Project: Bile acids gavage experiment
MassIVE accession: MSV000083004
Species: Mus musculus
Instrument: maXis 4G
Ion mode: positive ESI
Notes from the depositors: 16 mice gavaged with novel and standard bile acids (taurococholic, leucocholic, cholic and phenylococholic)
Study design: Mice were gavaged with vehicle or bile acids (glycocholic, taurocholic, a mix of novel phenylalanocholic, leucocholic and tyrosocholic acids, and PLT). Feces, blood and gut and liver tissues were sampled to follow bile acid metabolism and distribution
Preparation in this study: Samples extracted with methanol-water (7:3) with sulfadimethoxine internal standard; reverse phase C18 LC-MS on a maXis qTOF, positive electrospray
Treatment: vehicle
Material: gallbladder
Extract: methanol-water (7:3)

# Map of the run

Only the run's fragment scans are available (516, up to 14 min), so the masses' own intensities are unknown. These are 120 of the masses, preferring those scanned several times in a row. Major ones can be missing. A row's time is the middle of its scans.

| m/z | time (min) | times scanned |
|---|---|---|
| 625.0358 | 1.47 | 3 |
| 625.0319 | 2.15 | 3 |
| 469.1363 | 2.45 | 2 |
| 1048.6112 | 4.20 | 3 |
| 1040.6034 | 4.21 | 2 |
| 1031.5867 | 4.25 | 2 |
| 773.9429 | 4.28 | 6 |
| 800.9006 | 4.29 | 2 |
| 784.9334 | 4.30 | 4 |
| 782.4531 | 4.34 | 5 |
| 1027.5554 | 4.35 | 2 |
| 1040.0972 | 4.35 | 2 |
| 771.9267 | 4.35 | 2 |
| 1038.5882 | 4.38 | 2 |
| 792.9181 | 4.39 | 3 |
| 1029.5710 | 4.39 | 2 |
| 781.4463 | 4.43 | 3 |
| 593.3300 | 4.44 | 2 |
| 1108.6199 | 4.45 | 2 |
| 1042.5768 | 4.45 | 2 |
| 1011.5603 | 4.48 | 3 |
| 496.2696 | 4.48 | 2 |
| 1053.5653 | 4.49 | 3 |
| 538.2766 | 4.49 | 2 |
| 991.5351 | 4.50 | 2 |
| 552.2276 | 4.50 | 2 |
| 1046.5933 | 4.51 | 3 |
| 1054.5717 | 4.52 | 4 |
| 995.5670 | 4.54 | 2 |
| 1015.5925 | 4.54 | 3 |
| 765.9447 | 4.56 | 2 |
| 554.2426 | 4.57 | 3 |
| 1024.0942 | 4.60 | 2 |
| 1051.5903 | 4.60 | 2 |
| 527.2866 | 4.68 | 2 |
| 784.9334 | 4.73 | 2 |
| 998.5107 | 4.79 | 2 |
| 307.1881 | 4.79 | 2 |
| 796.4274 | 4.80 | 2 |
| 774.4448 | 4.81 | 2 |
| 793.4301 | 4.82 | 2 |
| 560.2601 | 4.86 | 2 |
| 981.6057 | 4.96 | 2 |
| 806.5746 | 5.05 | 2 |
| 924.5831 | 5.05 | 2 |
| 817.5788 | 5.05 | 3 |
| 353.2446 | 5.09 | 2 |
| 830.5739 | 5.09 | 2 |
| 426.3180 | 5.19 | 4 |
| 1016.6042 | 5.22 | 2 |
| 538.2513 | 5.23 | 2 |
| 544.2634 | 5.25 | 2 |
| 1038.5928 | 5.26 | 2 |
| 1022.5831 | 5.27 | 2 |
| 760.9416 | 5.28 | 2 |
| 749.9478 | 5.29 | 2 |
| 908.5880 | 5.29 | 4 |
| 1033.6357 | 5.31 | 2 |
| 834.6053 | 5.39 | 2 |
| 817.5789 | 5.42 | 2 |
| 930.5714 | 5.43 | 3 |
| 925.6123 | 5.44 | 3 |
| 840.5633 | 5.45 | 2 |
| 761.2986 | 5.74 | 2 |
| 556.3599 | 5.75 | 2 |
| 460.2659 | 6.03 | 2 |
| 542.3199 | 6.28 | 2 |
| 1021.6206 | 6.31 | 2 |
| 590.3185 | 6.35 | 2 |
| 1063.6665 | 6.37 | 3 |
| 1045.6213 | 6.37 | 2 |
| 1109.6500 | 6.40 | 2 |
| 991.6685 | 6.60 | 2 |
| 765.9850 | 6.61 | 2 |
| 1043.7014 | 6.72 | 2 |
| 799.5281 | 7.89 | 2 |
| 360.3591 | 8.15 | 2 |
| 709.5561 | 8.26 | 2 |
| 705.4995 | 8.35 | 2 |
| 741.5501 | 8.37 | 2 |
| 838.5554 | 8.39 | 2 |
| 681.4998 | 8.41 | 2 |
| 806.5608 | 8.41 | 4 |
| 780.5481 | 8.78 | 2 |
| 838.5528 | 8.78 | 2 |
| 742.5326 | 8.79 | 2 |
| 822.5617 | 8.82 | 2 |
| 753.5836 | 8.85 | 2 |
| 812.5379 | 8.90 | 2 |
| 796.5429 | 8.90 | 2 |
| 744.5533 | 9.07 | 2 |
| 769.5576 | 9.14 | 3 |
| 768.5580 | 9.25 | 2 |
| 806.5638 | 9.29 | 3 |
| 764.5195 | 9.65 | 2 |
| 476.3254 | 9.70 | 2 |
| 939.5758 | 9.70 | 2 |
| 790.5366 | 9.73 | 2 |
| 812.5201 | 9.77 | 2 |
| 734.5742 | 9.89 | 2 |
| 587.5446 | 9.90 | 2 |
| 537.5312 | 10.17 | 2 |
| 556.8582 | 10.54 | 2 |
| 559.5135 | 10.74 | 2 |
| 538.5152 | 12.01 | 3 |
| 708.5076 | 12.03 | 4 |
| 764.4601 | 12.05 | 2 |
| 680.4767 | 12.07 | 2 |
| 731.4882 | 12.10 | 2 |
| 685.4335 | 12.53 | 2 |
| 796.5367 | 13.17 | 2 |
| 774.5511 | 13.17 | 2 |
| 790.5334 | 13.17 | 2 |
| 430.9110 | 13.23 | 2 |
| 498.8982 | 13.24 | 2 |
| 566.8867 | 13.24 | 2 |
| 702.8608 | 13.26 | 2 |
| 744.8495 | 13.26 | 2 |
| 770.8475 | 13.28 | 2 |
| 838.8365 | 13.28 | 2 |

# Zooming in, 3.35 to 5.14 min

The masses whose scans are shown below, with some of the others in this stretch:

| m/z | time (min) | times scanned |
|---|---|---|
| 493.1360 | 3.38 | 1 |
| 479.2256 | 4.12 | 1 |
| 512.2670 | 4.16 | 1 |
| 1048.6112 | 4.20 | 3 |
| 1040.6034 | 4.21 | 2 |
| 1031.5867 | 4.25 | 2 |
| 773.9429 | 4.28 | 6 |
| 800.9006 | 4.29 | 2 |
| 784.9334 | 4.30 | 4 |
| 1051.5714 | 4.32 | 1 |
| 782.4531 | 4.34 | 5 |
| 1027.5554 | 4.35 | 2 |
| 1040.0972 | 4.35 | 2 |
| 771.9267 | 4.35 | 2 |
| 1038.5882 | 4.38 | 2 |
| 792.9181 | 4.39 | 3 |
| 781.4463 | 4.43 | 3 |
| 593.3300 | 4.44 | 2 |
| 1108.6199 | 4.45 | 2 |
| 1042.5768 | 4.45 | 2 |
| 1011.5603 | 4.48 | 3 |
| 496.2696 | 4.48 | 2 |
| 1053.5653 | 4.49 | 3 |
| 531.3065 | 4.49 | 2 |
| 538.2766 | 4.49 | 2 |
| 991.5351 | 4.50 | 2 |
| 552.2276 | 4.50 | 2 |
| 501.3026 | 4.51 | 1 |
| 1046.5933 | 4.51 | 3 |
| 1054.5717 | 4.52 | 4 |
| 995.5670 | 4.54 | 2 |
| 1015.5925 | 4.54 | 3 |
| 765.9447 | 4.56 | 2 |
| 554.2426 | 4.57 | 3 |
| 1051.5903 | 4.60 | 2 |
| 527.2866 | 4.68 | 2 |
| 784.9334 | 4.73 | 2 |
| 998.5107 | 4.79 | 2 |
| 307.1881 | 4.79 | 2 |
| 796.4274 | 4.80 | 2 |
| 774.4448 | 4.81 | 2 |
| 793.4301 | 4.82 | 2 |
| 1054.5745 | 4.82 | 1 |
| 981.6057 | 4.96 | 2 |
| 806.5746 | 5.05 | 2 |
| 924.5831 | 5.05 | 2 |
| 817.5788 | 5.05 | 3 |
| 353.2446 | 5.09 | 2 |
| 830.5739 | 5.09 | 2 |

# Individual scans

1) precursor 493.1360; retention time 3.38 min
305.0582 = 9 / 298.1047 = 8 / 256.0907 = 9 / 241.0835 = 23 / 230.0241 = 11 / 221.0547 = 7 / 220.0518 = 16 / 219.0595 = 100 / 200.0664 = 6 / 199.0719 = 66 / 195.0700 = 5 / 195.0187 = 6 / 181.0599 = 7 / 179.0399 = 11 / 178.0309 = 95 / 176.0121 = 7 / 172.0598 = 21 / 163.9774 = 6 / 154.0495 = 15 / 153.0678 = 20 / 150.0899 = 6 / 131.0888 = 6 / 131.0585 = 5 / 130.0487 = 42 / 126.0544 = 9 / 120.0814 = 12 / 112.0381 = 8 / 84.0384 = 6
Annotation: Likely formula C21H24N4O8S ([M+H]+, ion C21H25N4O8S+). Estimated probability 0.84.
Fragment ions: 305.0582: C14H13N2O4S+ (loss of C7H12N2O4); 241.0835: C7H17N2O5S+; 219.0595: C7H11N2O6+; 200.0664: C7H10N3O4+; 199.0719: C8H11N2O4+; 195.0700: C8H11N4S+; 181.0599: C8H9N2O3+; 178.0309: C9H8NOS+; 172.0598: C7H10NO4+; 154.0495: C7H8NO3+; 131.0888: C7H15S+; 130.0487: C5H8NO3+; 126.0544: C6H8NO2+; 120.0814: C8H10N+; 112.0381: C5H6NO2+
Possible structures for C21H24N4O8S [M+H]+ (probability): 0.20 CC(=O)NC(CCC(=O)NC(CSc1cc(O)cc2cccnc12)C(=O)NCC(=O)O)C(=O)O (in silico); 0.80 other

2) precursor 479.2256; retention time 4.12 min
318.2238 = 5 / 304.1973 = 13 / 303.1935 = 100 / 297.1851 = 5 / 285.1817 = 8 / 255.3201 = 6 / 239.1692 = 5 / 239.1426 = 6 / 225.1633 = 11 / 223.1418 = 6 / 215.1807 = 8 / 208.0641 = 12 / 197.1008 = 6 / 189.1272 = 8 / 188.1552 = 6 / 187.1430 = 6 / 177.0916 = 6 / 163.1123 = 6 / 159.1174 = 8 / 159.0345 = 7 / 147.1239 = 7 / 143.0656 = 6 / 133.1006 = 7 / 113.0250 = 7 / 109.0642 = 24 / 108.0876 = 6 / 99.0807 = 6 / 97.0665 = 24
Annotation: Fragments with one fitting formula: 163.1123 C11H15O+, 159.1174 C12H15+, 147.1239 C5H15N4O+, 133.1006 C10H13+, 99.0807 C6H11O+.

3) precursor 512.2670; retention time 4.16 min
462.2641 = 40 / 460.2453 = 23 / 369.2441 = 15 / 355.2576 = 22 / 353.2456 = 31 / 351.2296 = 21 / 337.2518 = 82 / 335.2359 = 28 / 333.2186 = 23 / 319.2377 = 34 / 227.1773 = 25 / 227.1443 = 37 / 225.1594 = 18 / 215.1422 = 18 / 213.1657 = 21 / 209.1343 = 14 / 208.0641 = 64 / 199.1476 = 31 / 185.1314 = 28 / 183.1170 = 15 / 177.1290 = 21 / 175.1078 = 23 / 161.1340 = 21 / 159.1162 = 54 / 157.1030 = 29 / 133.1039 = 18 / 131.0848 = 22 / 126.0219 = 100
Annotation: Fragments with one fitting formula: 159.1162 C12H15+, 131.0848 C10H11+. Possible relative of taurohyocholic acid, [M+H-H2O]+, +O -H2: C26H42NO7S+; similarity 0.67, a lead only.

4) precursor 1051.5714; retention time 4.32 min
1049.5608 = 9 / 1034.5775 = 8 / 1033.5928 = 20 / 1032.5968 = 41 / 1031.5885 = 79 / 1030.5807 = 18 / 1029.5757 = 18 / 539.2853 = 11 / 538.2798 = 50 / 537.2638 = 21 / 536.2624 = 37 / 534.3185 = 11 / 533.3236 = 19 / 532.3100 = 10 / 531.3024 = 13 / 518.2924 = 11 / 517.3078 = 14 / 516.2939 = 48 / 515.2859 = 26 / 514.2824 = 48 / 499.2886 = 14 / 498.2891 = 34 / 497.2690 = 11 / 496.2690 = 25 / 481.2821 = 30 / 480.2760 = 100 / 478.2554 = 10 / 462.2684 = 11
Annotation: Ion formula probably C54H89N2O14P2+. The call may need more than this one scan.

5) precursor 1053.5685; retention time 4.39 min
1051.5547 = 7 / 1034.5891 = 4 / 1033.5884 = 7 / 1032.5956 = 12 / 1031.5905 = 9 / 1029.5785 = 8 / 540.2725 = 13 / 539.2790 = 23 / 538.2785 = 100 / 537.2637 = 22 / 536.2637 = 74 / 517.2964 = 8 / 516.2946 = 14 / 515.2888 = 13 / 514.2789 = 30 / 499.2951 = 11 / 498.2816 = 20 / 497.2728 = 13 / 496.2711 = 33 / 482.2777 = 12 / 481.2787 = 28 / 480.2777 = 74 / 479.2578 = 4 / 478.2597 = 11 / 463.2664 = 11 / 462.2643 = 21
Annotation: Ion formula probably C52H90N2NaO14S2+. Estimated probability 0.65.
Fragment ions: 1029.5785: C52H89N2O14S2+ (loss of HNa)

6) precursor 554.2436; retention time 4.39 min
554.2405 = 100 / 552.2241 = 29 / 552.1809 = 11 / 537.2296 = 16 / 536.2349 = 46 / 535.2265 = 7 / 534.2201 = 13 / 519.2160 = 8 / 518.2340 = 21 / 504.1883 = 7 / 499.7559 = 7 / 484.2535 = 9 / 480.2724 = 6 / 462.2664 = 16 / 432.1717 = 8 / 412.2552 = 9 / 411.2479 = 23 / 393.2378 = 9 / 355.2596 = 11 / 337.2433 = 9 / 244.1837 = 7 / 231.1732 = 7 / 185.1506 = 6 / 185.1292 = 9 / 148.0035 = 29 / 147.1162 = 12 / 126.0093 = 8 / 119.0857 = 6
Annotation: Losses from the precursor: H2O to 536.2349. Fragments with one fitting formula: 147.1162 C11H15+, 119.0857 C9H11+.

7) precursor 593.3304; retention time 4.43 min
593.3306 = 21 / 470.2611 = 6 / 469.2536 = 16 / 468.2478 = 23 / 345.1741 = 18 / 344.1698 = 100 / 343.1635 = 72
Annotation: Likely formula C33H44N4O6 ([M+H]+, ion C33H45N4O6+). Estimated probability 0.87. Class: Tetrapyrroles and derivatives.
Fragment ions: 593.3306: precursor; 470.2611: C26H36N3O5+ (loss of C7H9NO); 469.2536: C26H35N3O5+•; 468.2478: C26H34N3O5+ (loss of C7H11NO); 344.1698: C14H24N4O6+•; 343.1635: C19H23N2O4+
Possible structures for C33H44N4O6 [M+H]+ (probability): 0.12 CCC1=C(C)C(=O)NC1CC1=NC(=Cc2[nH]c(CC3NC(=O)C(CC)C3C)c(C)c2CCC(=O)O)C(CCC(=O)O)=C1C (in silico); 0.04 CCC=C(C)C(Cc1[nH]c(C=C2N=C(CC3NC(=O)C(C)=C3CC)C(C)=C2CCC(=O)O)c(CCC(=O)O)c1C)NC=O; 0.84 other

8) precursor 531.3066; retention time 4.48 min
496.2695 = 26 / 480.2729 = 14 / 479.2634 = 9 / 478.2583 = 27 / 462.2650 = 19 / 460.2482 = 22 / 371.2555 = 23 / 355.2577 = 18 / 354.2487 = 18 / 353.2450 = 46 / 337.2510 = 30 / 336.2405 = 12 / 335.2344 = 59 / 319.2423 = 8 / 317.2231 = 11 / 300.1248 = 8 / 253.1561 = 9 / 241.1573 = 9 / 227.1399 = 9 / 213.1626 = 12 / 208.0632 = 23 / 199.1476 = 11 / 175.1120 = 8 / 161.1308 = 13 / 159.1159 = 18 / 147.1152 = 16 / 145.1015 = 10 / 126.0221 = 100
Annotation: Ion formula probably C26H47N2O7S+. Estimated probability 0.67. Class: Steroids and steroid derivatives.
Fragment ions: 496.2695: C26H42NO6S+ (loss of H2O + NH3); 478.2583: C26H40NO5S+ (loss of 2 H2O + NH3); 371.2555: C24H35O3+; 355.2577: C19H35N2O4+ (loss of C7H12O3S); 300.1248: C14H22NO4S+; 253.1561: C10H25N2O3S+; 241.1573: C17H21O+; 213.1626: C16H21+; 208.0632: C7H14NO4S+; 199.1476: C15H19+; 175.1120: C12H15O+; 159.1159: C12H15+; 145.1015: C11H13+; 126.0221: C2H8NO3S+
Possible structures for C26H43NO7S [M+NH4]+ (probability): 0.14 CC(CCC(=O)NCCS(=O)(=O)O)C1CCC2C3C(=O)C(O)C4CC(O)CCC4(C)C3CCC12C (in silico); 0.86 other

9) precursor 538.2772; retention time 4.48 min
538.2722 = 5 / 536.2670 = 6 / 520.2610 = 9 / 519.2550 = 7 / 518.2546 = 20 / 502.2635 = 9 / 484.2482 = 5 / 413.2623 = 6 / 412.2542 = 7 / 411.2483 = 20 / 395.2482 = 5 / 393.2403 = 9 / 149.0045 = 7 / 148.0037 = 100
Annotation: Formula C26H45NO7S, ion [M+Na]+. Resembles Taurocholic acid (CC(CCC(=O)NCCS(=O)(=O)O)C1CCC2C3C(O)CC4CC(O)CCC4(C)C3CC(O)C12C) but not peak for peak; possibly an isomer. Belongs to Lipids and lipid-like molecules / Steroids and steroid derivatives.
Fragment ions: 148.0037: C2H7NNaO3S+

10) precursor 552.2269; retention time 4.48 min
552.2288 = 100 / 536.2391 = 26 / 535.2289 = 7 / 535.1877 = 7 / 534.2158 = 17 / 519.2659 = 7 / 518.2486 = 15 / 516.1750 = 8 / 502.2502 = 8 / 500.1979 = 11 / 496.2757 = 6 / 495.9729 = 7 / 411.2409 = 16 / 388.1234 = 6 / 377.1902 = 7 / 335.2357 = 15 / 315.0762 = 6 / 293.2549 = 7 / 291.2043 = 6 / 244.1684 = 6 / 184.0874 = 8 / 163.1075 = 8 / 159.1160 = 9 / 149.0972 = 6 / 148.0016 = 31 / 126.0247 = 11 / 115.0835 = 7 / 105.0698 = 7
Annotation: Fragments with one fitting formula: 159.1160 C12H15+, 105.0698 C8H9+.

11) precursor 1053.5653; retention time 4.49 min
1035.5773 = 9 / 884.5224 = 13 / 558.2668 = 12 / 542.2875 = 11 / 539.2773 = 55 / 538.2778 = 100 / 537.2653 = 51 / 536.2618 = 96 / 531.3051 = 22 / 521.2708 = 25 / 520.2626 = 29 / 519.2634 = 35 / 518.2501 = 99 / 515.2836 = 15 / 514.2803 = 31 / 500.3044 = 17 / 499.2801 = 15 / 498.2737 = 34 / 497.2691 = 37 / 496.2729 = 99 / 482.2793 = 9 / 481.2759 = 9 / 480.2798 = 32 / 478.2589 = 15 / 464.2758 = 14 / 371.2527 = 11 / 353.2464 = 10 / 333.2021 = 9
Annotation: Appears at about the same time as scan 9, and the two masses fit one molecule, C26H45NO7S, as [M+Na]+ there and [2M+Na]+ here. So this ion is probably C52H90N2NaO14S2+.

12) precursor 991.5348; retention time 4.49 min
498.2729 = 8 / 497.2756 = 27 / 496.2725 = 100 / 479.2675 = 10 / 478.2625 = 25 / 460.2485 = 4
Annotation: Ion formula probably C52H83N2O12S2+. This ion alone may not settle the call. Estimated probability 0.61.
Fragment ions: 498.2729: C22H44NO9S+

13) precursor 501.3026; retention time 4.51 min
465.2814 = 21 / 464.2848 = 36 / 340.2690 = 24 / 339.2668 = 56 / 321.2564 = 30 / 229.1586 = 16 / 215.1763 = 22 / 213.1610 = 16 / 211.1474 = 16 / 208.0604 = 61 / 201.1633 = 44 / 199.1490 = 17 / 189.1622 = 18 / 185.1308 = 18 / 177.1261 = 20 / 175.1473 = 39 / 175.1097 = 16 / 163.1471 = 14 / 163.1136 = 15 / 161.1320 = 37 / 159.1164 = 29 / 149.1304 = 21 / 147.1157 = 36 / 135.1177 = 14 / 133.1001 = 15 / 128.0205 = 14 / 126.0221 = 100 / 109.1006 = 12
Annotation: Fragments with one fitting formula: 163.1471 C12H19+, 161.1320 C12H17+, 159.1164 C12H15+, 147.1157 C11H15+, 133.1001 C10H13+, 109.1006 C8H13+.

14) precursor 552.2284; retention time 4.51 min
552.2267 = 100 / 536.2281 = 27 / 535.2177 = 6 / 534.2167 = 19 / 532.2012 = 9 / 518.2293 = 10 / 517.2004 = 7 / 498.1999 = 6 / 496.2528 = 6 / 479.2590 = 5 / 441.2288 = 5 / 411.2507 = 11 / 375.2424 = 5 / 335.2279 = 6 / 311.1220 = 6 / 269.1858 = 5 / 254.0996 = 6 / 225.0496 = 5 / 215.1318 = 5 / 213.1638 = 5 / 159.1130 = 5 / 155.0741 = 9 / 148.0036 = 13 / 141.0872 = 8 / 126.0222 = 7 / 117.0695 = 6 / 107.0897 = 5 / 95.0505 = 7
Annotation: Losses from the precursor: 3 H2O to 498.1999. Fragments with one fitting formula: 117.0695 C9H9+.

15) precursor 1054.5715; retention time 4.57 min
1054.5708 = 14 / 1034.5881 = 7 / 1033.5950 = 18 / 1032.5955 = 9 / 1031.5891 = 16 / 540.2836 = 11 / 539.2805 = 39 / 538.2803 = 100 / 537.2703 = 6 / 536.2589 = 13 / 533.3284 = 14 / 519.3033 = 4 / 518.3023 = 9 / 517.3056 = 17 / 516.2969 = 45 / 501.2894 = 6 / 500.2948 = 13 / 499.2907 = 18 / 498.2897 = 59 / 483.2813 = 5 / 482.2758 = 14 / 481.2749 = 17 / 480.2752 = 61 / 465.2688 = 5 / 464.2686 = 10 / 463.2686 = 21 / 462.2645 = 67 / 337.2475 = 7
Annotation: Composition C52H90N2NaO14S2+; not identified further. The selected precursor is its M+1 isotope peak. Estimated probability 0.98.

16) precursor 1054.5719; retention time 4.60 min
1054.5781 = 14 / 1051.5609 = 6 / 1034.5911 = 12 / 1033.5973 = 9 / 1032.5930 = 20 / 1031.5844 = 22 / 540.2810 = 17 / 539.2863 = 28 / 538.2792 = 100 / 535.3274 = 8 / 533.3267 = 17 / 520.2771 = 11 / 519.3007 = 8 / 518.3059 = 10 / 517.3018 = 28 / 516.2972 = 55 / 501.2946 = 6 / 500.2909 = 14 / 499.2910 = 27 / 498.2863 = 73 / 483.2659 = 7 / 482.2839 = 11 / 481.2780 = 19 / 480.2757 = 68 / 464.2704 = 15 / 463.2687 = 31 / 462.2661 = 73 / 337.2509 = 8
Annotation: Composition C52H90N2NaO14S2+; not identified further. The selected precursor is its M+1 isotope peak. Estimated probability 0.98.

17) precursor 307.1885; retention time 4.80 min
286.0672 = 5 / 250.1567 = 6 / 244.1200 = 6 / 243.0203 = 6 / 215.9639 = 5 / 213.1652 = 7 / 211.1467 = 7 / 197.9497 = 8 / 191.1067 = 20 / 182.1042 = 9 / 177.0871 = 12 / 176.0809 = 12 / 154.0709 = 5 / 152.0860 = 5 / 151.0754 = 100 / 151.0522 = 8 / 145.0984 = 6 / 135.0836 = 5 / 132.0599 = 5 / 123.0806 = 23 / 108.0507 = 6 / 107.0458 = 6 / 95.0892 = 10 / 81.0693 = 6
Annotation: Likely formula C18H26O4 ([M+H]+, ion C18H27O4+). Estimated probability 0.75.
Fragment ions: 211.1467: C16H19+; 191.1067: C12H15O2+ (loss of C6H12O2); 151.0754: C9H11O2+ (loss of C9H16O2); 123.0806: C8H11O+ (loss of C10H16O3); 81.0693: C6H9+
Possible structures for C18H26O4 [M+H]+ (probability): 0.48 5'-Carboxy-gamma-chromanol, Cc1c(O)cc2c(c1C)OC(C)(CCCC(C)C(=O)O)CC2; 0.52 other

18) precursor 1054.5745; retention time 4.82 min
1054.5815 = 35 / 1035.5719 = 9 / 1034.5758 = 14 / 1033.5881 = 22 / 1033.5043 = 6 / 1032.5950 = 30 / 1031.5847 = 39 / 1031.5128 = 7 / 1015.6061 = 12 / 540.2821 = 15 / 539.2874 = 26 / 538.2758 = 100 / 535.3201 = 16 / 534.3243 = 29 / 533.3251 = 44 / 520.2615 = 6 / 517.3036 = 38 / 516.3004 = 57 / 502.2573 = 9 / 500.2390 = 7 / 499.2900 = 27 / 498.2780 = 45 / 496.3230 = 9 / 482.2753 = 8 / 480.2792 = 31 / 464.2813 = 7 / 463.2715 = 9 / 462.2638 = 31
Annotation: Composition C52H90N2NaO14S2+; not identified further. The selected precursor is its M+1 isotope peak.

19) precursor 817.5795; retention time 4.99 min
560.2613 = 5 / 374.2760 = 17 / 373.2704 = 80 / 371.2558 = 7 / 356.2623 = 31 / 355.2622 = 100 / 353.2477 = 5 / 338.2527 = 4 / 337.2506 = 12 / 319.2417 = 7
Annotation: Composition C48H81O10+; not identified further.

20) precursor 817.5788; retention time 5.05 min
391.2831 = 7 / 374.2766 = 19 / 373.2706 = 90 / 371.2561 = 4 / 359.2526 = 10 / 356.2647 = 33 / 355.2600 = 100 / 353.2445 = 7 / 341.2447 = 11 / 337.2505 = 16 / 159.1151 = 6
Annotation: Composition C48H81O10+; not identified further.

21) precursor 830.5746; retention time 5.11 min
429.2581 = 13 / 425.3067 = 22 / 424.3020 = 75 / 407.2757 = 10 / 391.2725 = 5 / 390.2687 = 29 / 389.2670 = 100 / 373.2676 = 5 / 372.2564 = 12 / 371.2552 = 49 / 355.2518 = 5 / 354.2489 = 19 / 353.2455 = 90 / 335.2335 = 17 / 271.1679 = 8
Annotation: Ion formula probably C48H80NO10+. This ion alone may not settle the call. Estimated probability 0.55.
Fragment ions: 429.2581: C33H33+; 407.2757: C24H39O5+; 389.2670: C24H37O4+; 371.2552: C24H35O3+; 353.2455: C24H33O2+; 271.1679: C18H23O2+

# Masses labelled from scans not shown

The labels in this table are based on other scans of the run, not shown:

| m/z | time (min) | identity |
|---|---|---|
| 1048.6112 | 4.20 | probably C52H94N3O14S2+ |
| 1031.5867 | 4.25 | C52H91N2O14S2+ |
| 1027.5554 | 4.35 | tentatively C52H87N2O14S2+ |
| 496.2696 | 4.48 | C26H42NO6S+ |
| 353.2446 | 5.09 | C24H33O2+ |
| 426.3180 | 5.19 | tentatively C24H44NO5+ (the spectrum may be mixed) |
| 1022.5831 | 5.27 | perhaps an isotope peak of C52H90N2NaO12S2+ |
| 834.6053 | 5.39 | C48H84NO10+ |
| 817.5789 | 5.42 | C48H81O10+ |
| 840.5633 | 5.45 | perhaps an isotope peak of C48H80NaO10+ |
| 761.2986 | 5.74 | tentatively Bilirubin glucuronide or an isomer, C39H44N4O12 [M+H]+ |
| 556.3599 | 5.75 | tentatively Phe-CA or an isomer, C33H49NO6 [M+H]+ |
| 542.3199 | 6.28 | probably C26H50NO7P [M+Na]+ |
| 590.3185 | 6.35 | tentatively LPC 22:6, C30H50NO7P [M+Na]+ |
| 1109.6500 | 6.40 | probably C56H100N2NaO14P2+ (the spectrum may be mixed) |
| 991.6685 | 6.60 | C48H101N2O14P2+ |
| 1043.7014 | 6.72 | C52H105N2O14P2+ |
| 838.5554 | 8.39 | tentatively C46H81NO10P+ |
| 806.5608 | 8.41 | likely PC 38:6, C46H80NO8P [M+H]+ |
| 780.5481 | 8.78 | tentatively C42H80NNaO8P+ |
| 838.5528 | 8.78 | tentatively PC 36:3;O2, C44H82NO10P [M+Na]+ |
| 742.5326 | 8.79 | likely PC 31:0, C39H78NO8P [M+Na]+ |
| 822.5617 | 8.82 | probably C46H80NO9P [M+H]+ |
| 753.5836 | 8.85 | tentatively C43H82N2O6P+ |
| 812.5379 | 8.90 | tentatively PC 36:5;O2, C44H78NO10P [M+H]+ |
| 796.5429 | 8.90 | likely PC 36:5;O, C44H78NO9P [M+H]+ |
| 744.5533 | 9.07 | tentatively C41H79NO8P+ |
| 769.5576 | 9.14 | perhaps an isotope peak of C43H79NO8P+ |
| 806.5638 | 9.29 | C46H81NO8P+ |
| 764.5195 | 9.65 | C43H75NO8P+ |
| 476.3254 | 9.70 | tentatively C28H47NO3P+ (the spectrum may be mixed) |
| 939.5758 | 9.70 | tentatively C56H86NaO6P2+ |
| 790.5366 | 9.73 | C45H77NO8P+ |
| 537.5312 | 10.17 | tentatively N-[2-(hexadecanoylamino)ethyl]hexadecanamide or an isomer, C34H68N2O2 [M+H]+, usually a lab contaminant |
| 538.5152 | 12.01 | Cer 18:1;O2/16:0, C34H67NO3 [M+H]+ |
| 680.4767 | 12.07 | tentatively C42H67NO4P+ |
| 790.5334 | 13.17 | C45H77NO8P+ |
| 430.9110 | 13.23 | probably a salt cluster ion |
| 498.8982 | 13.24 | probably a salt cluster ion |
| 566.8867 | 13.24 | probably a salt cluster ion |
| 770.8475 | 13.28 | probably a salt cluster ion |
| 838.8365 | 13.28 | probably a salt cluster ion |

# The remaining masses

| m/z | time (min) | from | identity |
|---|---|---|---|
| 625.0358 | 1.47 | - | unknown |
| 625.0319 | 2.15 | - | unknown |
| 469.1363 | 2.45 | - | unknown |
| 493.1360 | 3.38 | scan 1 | probably C21H24N4O8S [M+H]+ |
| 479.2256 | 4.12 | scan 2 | unknown |
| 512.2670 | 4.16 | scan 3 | unknown |
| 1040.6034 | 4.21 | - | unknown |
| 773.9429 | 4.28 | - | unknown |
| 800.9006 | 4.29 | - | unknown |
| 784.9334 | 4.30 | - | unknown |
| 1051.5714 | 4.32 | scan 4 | tentatively C54H89N2O14P2+ |
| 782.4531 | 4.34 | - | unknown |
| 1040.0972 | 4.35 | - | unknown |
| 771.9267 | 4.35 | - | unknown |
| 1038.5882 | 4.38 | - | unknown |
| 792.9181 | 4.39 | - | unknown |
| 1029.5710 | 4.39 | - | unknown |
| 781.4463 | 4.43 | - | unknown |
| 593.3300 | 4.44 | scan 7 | probably C33H44N4O6 [M+H]+ |
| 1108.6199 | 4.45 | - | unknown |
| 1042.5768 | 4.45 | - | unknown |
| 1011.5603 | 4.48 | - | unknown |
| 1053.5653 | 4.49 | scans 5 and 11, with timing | probably [2M+Na]+ of the molecule that gives 538.2766 (tentatively Taurocholic acid or an isomer) |
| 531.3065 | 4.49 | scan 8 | tentatively C26H47N2O7S+ |
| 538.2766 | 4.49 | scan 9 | tentatively Taurocholic acid or an isomer, C26H45NO7S [M+Na]+ |
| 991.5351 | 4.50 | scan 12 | tentatively C52H83N2O12S2+ |
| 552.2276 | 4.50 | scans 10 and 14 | unknown |
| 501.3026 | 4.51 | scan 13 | unknown |
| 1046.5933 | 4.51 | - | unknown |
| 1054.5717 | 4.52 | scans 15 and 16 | perhaps an isotope peak of C52H90N2NaO14S2+ |
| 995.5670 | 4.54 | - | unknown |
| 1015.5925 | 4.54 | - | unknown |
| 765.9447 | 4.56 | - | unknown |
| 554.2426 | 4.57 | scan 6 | unknown |
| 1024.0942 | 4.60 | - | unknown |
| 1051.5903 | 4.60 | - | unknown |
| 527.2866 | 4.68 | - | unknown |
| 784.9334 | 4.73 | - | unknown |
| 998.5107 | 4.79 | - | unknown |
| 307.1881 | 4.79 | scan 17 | probably C18H26O4 [M+H]+ |
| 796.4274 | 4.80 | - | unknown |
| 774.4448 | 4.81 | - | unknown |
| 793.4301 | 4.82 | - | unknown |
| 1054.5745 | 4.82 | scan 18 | perhaps an isotope peak of C52H90N2NaO14S2+ |
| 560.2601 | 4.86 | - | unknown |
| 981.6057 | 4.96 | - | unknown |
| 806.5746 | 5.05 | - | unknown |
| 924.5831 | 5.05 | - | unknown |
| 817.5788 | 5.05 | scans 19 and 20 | probably C48H81O10+ |
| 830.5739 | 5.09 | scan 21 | tentatively C48H80NO10+ |
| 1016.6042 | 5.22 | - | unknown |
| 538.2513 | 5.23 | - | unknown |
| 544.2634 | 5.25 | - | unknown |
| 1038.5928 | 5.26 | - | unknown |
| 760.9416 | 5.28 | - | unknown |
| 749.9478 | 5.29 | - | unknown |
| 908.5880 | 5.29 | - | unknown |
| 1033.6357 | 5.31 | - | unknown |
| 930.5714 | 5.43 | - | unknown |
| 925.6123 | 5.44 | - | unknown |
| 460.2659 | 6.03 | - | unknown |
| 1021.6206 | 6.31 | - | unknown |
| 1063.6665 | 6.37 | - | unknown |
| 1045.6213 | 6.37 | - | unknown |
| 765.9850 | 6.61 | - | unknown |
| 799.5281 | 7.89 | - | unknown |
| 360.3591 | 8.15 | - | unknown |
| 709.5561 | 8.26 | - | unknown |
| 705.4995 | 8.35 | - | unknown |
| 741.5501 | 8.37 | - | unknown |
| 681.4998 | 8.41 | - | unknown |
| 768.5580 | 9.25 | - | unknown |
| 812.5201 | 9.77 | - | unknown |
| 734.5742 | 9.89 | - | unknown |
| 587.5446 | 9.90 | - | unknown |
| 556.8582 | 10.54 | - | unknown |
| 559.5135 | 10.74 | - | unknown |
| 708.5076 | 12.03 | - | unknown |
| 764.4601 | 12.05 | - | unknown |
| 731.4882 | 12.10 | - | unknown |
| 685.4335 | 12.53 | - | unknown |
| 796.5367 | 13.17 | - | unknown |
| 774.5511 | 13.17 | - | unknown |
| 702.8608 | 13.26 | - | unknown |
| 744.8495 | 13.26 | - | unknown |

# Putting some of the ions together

- At 4.49 min, 2 masses probably come from one molecule, tentatively Taurocholic acid or an isomer (C26H45NO7S): 538.2766 [M+Na]+ and 1053.5653 [2M+Na]+.